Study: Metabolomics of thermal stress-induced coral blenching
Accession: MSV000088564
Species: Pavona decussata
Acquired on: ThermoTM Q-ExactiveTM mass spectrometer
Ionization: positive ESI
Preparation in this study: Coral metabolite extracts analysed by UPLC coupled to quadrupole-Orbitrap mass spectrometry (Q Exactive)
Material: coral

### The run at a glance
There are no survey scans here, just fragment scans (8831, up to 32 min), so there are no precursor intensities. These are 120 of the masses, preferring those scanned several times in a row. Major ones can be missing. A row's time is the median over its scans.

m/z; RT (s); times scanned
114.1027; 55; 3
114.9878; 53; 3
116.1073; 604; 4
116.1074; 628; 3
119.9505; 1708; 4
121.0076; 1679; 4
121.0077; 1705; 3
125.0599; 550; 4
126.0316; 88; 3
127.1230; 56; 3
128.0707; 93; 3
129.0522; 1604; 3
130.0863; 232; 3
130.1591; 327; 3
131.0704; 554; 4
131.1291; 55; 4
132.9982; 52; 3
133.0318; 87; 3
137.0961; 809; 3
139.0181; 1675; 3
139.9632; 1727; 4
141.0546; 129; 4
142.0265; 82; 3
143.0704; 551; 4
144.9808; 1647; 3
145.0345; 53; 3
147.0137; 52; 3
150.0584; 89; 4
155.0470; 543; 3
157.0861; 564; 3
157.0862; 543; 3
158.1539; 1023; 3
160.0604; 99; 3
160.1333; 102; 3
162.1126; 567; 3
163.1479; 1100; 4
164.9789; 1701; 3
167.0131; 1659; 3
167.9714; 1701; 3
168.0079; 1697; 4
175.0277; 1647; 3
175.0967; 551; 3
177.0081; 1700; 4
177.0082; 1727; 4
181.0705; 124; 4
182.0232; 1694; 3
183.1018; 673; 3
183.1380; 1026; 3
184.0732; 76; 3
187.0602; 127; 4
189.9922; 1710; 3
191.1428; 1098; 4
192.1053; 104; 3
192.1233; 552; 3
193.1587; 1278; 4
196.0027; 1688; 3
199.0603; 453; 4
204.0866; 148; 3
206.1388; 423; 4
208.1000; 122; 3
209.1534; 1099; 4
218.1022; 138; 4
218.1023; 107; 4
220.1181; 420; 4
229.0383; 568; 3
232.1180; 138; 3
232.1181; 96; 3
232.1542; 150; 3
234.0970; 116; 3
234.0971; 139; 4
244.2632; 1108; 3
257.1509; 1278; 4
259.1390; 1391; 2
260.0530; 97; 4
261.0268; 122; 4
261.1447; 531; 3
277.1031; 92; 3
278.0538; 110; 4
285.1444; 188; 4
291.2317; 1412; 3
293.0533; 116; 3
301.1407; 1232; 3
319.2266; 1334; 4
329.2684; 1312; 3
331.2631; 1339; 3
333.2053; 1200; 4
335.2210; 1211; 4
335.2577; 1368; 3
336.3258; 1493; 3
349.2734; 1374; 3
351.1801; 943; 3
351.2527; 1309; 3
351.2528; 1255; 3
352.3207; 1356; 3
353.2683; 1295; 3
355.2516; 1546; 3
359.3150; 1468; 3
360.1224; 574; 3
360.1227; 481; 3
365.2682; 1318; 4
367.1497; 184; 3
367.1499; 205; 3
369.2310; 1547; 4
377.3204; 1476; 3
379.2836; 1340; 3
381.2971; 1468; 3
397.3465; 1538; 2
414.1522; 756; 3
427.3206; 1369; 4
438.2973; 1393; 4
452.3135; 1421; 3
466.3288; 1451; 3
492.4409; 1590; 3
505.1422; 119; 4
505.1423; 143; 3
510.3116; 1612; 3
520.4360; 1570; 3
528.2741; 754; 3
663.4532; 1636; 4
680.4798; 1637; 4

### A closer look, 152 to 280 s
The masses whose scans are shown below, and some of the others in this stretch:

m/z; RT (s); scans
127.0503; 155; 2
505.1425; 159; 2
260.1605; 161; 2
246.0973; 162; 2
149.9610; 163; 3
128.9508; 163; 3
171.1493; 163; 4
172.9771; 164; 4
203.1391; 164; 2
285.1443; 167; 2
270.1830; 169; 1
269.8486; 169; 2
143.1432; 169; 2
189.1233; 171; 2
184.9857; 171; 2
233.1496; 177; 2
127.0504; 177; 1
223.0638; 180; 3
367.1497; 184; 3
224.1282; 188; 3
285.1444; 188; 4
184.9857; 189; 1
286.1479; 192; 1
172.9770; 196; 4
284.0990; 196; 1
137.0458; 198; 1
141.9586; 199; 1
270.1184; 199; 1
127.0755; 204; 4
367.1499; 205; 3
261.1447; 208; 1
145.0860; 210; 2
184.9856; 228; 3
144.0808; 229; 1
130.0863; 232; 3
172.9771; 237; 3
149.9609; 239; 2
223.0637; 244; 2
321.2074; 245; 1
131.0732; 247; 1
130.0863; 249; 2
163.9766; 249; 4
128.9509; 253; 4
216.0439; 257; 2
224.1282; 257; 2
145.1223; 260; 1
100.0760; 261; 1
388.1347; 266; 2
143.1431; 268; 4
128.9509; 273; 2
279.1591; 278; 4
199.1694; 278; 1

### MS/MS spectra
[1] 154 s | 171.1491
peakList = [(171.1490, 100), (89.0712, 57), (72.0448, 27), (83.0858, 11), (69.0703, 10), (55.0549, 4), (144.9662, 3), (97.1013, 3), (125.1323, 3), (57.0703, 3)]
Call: [M+H]+ of C9H18N2O; best candidate, uncertain: 3-Cyclohexyl-1,1-dimethylurea, CN(C)C(=O)NC1CCCCC1. Estimated probability 0.61.
Candidates for C9H18N2O [M+H]+, with the chance of each:
  3-Cyclohexyl-1,1-dimethylurea, CN(C)C(=O)NC1CCCCC1 (0.61)
  none of these (0.39)
Peaks:
  171.1490: precursor
  97.1013: C7H13+ (C2H6N2O lost)
  89.0712: C3H9N2O+ (C6H10 lost)
  83.0858: C6H11+ (C3H8N2O lost)
  72.0448: C3H6NO+ (C6H13N lost)
  69.0703: C5H9+
  57.0703: C4H9+
  55.0549: C4H7+

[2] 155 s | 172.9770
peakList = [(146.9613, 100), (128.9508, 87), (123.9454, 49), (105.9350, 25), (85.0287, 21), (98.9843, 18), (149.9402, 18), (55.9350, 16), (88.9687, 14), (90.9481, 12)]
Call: Reads as inorganic or metal-containing ion. Estimated probability 0.80.

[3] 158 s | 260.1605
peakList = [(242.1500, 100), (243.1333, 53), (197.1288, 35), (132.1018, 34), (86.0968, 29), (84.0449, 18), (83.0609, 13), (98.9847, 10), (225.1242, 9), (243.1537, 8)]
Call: Ion C11H22N3O4+, likely [M+H]+ of C11H21N3O4; structure open. Estimated probability 0.96. Likely class: Carboxylic acids and derivatives.
Candidates for C11H21N3O4 [M+H]+, with the chance of each:
  Gln-Ile, CCC(C)C(NC(=O)C(N)CCC(N)=O)C(=O)O (0.10)
  Gln-Leu, CC(C)CC(NC(=O)C(N)CCC(N)=O)C(=O)O (0.06)
  none of these (0.84)
Peaks:
  242.1500: C11H20N3O3+ (H2O lost)
  225.1242: C11H17N2O3+ (H2O + NH3 lost)
  197.1288: C10H17N2O2+ (CH5NO2 lost)
  132.1018: C6H14NO2+
  86.0968: C5H12N+
  84.0449: C4H6NO+
  83.0609: C4H7N2+

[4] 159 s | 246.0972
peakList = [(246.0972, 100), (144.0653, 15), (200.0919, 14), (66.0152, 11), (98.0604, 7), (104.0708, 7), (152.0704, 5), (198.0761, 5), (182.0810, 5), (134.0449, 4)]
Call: The ion is C10H16NO6+. Estimated probability 0.99.
Peaks:
  246.0972: precursor
  200.0919: C9H14NO4+ (CH2O2 lost)
  198.0761: C9H12NO4+ (CH4O2 lost)
  182.0810: C9H12NO3+ (CH2O2 + H2O lost)
  152.0704: C8H10NO2+ (C2H6O4 lost)
  144.0653: C6H10NO3+
  134.0449: C4H8NO4+
  104.0708: C4H10NO2+
  98.0604: C5H8NO+

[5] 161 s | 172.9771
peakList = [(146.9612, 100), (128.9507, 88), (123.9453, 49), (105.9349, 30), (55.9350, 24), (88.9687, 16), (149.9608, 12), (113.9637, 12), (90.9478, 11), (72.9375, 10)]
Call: Reads as inorganic or metal-containing ion. Estimated probability 0.80.

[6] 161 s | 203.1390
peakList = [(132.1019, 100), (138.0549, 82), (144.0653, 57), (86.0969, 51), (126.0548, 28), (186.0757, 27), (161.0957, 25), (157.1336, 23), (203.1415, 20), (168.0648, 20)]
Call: Ion C9H19N2O3+, likely [M+H]+ of C9H18N2O3; structure open. Estimated probability 0.95. Likely class: Carboxylic acids and derivatives.
Candidates for C9H18N2O3 [M+H]+, with the chance of each:
  Ala-Leu, CC(C)CC(NC(=O)C(C)N)C(=O)O (0.21)
  Ala-Ile, CCC(C)C(NC(=O)C(C)N)C(=O)O (0.07)
  none of these (0.72)
Peaks:
  203.1415: precursor
  157.1336: C8H17N2O+ (CH2O2 lost)
  144.0653: C6H10NO3+ (C3H9N lost)
  132.1019: C6H14NO2+ (C3H5NO lost)
  126.0548: C6H8NO2+
  86.0969: C5H12N+

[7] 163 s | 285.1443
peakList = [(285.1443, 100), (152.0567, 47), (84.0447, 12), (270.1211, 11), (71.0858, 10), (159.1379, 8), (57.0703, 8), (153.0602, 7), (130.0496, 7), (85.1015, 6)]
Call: Tentative composition C13H21N2O5+. The call may need more than this one scan. Estimated probability 0.80.
Candidates for C13H20N2O5 [M+H]+, with the chance of each:
  Palythene, CC=CNC1=C(OC)C(=NCC(=O)O)CC(O)(CO)C1 (0.36)
  none of these (0.64)
Peaks:
  285.1443: precursor
  270.1211: C12H18N2O5+•
  159.1379: C9H19O2+
  130.0496: C5H8NO3+
  85.1015: C6H13+
  84.0447: C4H6NO+
  71.0858: C5H11+
  57.0703: C4H9+

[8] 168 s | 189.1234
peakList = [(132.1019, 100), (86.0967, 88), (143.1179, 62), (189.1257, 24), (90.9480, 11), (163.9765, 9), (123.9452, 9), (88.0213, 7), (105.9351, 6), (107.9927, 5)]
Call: [M+H]+ of C8H16N2O3; a weak lead is Gly-Leu, CC(C)CC(NC(=O)CN)C(=O)O or something close to it. Estimated probability 0.58. Likely class: Carboxylic acids and derivatives.
Candidates for C8H16N2O3 [M+H]+, with the chance of each:
  Gly-Leu, CC(C)CC(NC(=O)CN)C(=O)O (0.41)
  none of these (0.59)
Peaks:
  189.1257: precursor
  143.1179: C7H15N2O+ (CH2O2 lost)
  132.1019: C6H14NO2+ (C2H3NO lost)
  86.0967: C5H12N+

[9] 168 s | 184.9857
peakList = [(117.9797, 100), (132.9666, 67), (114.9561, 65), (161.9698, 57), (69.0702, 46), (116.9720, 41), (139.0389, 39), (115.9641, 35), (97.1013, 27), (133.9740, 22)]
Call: Reads as inorganic or metal-containing ion. A better scan would help confirm this. Estimated probability 0.78.

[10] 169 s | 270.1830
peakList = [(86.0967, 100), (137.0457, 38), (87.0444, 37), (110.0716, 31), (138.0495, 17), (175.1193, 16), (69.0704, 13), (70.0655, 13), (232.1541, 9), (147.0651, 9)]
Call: Small ions: 110.0716 C5H8N3+, 87.0444 C4H7O2+, 86.0967 C5H12N+, 70.0655 C4H8N+, 69.0704 C5H9+. Possible markers: 110.0716 (histidine immonium), 86.0967 (leucine or isoleucine immonium).

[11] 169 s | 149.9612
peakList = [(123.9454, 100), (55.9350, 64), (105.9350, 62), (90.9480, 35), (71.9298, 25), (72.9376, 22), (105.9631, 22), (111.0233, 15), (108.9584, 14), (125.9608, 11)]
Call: Reads as inorganic or metal-containing ion. Estimated probability 0.80.

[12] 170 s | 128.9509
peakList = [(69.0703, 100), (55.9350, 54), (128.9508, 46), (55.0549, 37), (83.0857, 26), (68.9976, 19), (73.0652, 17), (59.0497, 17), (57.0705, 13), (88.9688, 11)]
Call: Tentative composition C2H3Cl2O2+. The call may need more than this one scan. Much of the strong signal is not assigned to this ion.

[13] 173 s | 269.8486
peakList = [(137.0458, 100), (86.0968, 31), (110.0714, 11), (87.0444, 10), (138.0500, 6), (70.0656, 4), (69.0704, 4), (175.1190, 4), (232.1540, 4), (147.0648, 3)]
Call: Unassigned.

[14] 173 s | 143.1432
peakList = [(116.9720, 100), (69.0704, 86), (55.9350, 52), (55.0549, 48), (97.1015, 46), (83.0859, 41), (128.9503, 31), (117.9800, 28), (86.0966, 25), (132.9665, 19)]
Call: Losses from the precursor: C2H6O to 97.1015. Small ions: 97.1015 C7H13+, 86.0966 C5H12N+, 83.0859 C6H11+, 69.0704 C5H9+, 55.0549 C4H7+. Possible markers: 86.0966 (leucine or isoleucine immonium).

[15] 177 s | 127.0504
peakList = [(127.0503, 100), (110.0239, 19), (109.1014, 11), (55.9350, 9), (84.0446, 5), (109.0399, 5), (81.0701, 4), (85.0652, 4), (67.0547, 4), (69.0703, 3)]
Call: Ion C5H7N2O2+, likely [M+H]+ of C5H6N2O2; structure open.

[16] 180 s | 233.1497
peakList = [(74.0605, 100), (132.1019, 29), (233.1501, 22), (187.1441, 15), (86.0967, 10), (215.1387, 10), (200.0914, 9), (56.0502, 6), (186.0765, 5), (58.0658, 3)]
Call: Ion C10H21N2O4+, likely [M+H]+ of C10H20N2O4; structure open. Estimated probability 0.98. Likely class: Carboxylic acids and derivatives.
Peaks:
  233.1501: precursor
  215.1387: C10H19N2O3+ (H2O lost)
  187.1441: C9H19N2O2+ (CH2O2 lost)
  132.1019: C6H14NO2+
  86.0967: C5H12N+
  74.0605: C3H8NO+
  56.0502: C3H6N+

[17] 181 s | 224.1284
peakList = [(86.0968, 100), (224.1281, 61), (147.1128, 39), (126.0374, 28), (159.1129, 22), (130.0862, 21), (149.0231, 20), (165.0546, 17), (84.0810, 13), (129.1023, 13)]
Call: Tentative composition C12H18NO3+. The call may need more than this one scan. Estimated probability 0.69.
Peaks:
  224.1281: precursor
  165.0546: C9H9O3+ (C3H9N lost)
  130.0862: C6H12NO2+ (C6H6O lost)
  86.0968: C5H12N+
  84.0810: C5H10N+

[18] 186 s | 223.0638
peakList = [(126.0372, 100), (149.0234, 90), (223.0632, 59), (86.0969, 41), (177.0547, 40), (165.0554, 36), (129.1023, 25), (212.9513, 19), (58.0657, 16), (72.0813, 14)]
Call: Small ions: 58.0657 C3H8N+.

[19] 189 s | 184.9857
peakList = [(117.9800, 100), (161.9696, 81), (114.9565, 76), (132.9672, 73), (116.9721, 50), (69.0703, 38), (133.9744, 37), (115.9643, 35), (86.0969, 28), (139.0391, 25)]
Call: Reads as inorganic or metal-containing ion. Estimated probability 0.80.

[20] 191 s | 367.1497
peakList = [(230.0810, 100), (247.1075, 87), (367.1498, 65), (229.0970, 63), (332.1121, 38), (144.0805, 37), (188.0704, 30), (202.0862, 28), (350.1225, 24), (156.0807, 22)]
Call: Likely 1-beta-D-Glucopyranosyl-L-tryptophan, NC(Cc1cn(C2OC(CO)C(O)C(O)C2O)c2ccccc12)C(=O)O or a close isomer (C17H22N2O7, [M+H]+). Estimated probability 0.75.
Peaks:
  367.1498: precursor
  332.1121: C17H18NO6+ (H2O + NH3 lost)
  247.1075: C13H15N2O3+
  230.0810: C13H12NO3+
  229.0970: C13H13N2O2+
  202.0862: C12H12NO2+
  188.0704: C11H10NO2+
  156.0807: C11H10N+
  144.0805: C10H10N+

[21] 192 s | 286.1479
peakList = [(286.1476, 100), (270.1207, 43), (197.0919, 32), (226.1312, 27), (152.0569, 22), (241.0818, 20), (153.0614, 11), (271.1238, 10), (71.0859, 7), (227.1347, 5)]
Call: [M+H]+ of C13H20N2O5, probably Palythene, CC=CNC1=C(OC)C(=NCC(=O)O)CC(O)(CO)C1. Estimated probability 0.84. Likely class: Carboxylic acids and derivatives. What was isolated is the M+1 isotope of that ion.

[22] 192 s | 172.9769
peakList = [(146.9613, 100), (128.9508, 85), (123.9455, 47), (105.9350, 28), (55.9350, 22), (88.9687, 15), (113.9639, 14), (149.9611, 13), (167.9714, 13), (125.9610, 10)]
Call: Reads as inorganic or metal-containing ion. Estimated probability 0.80.

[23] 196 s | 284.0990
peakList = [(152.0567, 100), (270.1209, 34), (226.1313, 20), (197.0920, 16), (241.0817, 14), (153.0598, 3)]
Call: Ion C10H14N5O5+, likely [M+H]+ of C10H13N5O5; structure open. Estimated probability 0.84.
Candidates for C10H13N5O5 [M+H]+, with the chance of each:
  Guanosine, Nc1nc2c(ncn2C2OC(CO)C(O)C2O)c(=O)[nH]1 (0.30)
  Crotonoside, Nc1nc(O)nc2c1ncn2C1OC(CO)C(O)C1O (0.04)
  none of these (0.66)
Peaks:
  197.0920: C9H13N2O3+ (CHN3O2 lost)
  152.0567: C5H6N5O+

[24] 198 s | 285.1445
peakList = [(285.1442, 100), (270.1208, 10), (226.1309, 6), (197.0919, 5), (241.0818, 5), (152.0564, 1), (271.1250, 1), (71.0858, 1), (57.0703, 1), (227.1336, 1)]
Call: C13H20N2O5, seen as [M+H]+; assigned to Palythene, CC=CNC1=C(OC)C(=NCC(=O)O)CC(O)(CO)C1. Estimated probability 0.95. Likely class: Carboxylic acids and derivatives.
Candidates for C13H20N2O5 [M+H]+, with the chance of each:
  Palythene, CC=CNC1=C(OC)C(=NCC(=O)O)CC(O)(CO)C1 (0.95)
  none of these (0.05)
Peaks:
  285.1442: precursor
  270.1208: C12H18N2O5+•
  241.0818: C10H13N2O5+ (C3H8 lost)
  226.1309: C11H18N2O3+•
  197.0919: C9H13N2O3+ (C4H8O2 lost)
  152.0564: C4H10NO5+
  71.0858: C5H11+
  57.0703: C4H9+

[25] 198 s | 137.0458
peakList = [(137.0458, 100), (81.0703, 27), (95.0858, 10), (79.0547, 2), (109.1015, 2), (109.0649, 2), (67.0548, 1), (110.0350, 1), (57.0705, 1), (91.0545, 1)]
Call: The ion is C5H5N4O+.

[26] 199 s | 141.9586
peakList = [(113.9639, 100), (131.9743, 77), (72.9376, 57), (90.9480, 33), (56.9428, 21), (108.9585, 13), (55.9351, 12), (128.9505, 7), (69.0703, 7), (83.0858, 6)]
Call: Reads as inorganic or metal-containing ion. Estimated probability 0.80.

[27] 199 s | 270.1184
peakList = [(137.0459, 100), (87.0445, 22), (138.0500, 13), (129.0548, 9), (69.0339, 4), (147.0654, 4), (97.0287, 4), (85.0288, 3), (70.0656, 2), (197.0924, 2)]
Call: Small ions: 137.0459 C5H5N4O+, 87.0445 C4H7O2+.

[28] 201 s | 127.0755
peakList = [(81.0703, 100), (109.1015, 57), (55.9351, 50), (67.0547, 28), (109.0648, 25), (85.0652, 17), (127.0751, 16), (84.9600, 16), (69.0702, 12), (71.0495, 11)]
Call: Ion C7H11O2+, likely [M+H]+ of C7H10O2; structure open. Estimated probability 0.86.
Peaks:
  127.0751: precursor
  109.0648: C7H9O+ (H2O lost)
  85.0652: C5H9O+ (C2H2O lost)
  81.0703: C6H9+ (CH2O2 lost)
  71.0495: C4H7O+ (C3H4O lost)
  69.0702: C5H9+ (C2H2O2 lost)
  67.0547: C5H7+ (C2H4O2 lost)

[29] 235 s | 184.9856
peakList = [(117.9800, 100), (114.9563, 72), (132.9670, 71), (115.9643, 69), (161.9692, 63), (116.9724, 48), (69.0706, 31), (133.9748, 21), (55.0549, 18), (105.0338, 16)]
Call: Reads as inorganic or metal-containing ion. Estimated probability 0.80.

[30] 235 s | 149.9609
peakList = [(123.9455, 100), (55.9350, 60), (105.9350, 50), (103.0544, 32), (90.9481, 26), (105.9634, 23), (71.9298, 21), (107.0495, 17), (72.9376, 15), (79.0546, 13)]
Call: Reads as inorganic or metal-containing ion. Estimated probability 0.80.

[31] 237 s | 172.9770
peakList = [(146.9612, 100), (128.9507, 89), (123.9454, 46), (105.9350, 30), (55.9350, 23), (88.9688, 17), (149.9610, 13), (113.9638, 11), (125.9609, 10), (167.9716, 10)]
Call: Reads as inorganic or metal-containing ion. Estimated probability 0.80.

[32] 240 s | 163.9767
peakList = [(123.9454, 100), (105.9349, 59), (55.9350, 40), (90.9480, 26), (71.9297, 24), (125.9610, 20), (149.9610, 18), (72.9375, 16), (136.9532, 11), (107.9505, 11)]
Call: Reads as inorganic or metal-containing ion. Estimated probability 0.80.

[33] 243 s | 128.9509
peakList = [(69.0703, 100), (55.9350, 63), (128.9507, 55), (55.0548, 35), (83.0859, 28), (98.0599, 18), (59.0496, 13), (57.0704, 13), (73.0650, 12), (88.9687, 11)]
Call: Unknown.

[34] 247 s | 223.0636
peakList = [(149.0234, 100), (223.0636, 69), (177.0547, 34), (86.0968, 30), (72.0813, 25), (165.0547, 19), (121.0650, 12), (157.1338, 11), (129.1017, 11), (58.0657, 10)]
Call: Small ions: 121.0650 C8H9O+, 58.0657 C3H8N+.

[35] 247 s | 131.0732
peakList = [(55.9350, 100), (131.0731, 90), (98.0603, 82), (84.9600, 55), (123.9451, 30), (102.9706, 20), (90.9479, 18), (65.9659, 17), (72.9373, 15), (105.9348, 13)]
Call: Not annotated.

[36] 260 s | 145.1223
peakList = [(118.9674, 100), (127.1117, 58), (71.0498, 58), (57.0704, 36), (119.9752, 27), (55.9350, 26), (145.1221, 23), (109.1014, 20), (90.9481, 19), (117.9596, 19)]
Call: Ion C8H17O2+, likely [M+H]+ of C8H16O2; structure open.

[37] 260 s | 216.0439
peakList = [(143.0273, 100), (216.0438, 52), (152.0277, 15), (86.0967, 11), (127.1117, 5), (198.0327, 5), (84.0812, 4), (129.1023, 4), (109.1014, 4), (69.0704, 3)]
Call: Tentative composition C7H10N3O3S+. Estimated probability 0.79.
Peaks:
  216.0438: precursor
  198.0327: C7H8N3O2S+ (H2O lost)
  152.0277: C6H6N3S+ (CH2O2 + H2O lost)
  143.0273: C5H7N2OS+ (C2H3NO2 lost)

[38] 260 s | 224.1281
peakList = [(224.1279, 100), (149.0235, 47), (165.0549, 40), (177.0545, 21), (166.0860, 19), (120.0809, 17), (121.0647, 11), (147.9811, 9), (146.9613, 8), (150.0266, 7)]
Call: Tentative composition C12H18NO3+. The call may need more than this one scan.

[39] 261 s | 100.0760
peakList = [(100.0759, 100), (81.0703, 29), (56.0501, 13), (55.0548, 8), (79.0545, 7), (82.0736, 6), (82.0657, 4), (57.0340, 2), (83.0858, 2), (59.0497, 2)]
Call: Ion C5H10NO+, likely [M+H]+ of C5H9NO; structure open.

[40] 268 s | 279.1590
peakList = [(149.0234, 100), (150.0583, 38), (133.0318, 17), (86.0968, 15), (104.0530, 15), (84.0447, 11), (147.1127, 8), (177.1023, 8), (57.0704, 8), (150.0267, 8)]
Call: Small ions: 147.1127 C6H15N2O2+, 86.0968 C5H12N+, 84.0447 C4H6NO+, 57.0704 C4H9+. Possible markers: 86.0968 (leucine or isoleucine immonium).

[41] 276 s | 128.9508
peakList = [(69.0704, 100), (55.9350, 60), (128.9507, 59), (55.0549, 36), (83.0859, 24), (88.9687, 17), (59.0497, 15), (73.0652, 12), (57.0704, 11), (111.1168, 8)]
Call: Unknown.

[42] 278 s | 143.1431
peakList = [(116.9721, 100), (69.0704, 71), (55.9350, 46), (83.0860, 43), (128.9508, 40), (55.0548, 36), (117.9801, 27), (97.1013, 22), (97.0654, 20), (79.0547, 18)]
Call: Ion C9H19O+, likely [M+H]+ of C9H18O; structure open. Much of the strong signal is not assigned to this ion.

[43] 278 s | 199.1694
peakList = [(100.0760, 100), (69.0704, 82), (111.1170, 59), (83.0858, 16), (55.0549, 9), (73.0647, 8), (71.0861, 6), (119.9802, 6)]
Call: Ion C12H23O2+, likely [M+H]+ of C12H22O2; structure open. Estimated probability 0.96.
Candidates for C12H22O2 [M+H]+, with the chance of each:
  1-Octen-3-yl butyrate, C=CC(CCCCC)OC(=O)CCC (0.08)
  [(E)-oct-3-enyl] butanoate, CCCCC=CCCOC(=O)CCC (0.07)
  [(Z)-oct-5-enyl] 2-methylpropanoate, CCC=CCCCCOC(=O)C(C)C (0.05)
  none of these (0.80)
Peaks:
  111.1170: C8H15+ (C4H8O2 lost)
  83.0858: C6H11+
  73.0647: C4H9O+
  71.0861: C5H11+
  69.0704: C5H9+
  55.0549: C4H7+

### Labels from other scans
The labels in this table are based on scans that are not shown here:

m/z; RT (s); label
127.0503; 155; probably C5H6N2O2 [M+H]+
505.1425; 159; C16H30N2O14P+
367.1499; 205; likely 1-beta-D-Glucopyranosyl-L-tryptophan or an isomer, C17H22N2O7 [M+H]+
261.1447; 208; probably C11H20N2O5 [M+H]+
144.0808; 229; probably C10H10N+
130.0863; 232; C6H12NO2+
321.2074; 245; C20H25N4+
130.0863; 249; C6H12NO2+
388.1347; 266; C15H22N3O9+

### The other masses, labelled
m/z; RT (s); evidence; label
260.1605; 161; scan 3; probably C11H21N3O4 [M+H]+
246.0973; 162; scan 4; C10H16NO6+
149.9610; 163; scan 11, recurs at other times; probably an inorganic or metal-containing ion (perhaps background, or a peak's tail)
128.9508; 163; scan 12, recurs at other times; tentatively C2H3Cl2O2+ (the spectrum may be mixed) (perhaps background, or a peak's tail)
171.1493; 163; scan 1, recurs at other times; tentatively 3-Cyclohexyl-1,1-dimethylurea, C9H18N2O [M+H]+ (perhaps background, or a peak's tail)
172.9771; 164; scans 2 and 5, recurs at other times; probably an inorganic or metal-containing ion (perhaps background, or a peak's tail)
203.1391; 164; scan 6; probably C9H18N2O3 [M+H]+
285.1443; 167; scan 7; tentatively C13H21N2O5+
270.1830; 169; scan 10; unknown
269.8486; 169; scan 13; unknown
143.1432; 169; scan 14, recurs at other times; unknown (perhaps background, or a peak's tail)
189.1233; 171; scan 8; tentatively Gly-Leu or an isomer, C8H16N2O3 [M+H]+
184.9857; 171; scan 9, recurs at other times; probably an inorganic or metal-containing ion (perhaps background, or a peak's tail)
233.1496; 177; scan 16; probably C10H20N2O4 [M+H]+
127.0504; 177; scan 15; probably C5H6N2O2 [M+H]+
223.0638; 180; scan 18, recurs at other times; unknown (perhaps background, or a peak's tail)
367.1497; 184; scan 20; likely 1-beta-D-Glucopyranosyl-L-tryptophan or an isomer, C17H22N2O7 [M+H]+
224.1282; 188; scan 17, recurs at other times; tentatively C12H18NO3+ (perhaps background, or a peak's tail)
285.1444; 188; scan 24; Palythene, C13H20N2O5 [M+H]+
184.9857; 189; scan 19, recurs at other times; probably an inorganic or metal-containing ion (perhaps background, or a peak's tail)
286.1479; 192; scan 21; perhaps an isotope peak of C13H21N2O5+
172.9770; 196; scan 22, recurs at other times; probably an inorganic or metal-containing ion (perhaps background, or a peak's tail)
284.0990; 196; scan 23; probably C10H13N5O5 [M+H]+
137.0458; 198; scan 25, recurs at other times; probably C5H5N4O+ (perhaps background, or a peak's tail)
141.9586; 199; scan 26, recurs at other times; probably an inorganic or metal-containing ion (perhaps background, or a peak's tail)
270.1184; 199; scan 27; unknown
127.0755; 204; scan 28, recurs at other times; probably C7H10O2 [M+H]+ (perhaps background, or a peak's tail)
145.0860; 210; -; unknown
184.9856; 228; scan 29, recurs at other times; probably an inorganic or metal-containing ion (perhaps background, or a peak's tail)
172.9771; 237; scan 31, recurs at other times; probably an inorganic or metal-containing ion (perhaps background, or a peak's tail)
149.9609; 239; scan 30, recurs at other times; probably an inorganic or metal-containing ion (perhaps background, or a peak's tail)
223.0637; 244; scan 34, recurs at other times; unknown (perhaps background, or a peak's tail)
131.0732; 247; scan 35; unknown
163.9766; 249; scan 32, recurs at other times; probably an inorganic or metal-containing ion (perhaps background, or a peak's tail)
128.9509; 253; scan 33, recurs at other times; unknown (perhaps background, or a peak's tail)
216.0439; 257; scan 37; tentatively C7H10N3O3S+
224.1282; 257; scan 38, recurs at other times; tentatively C12H18NO3+ (perhaps background, or a peak's tail)
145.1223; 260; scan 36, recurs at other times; probably C8H16O2 [M+H]+ (perhaps background, or a peak's tail)
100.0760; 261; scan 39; probably C5H9NO [M+H]+
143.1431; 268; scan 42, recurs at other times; probably C9H18O [M+H]+ (the spectrum may be mixed) (perhaps background, or a peak's tail)
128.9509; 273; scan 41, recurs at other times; unknown (perhaps background, or a peak's tail)
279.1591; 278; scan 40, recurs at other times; unknown (perhaps background, or a peak's tail)
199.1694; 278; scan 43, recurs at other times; probably C12H22O2 [M+H]+ (perhaps background, or a peak's tail)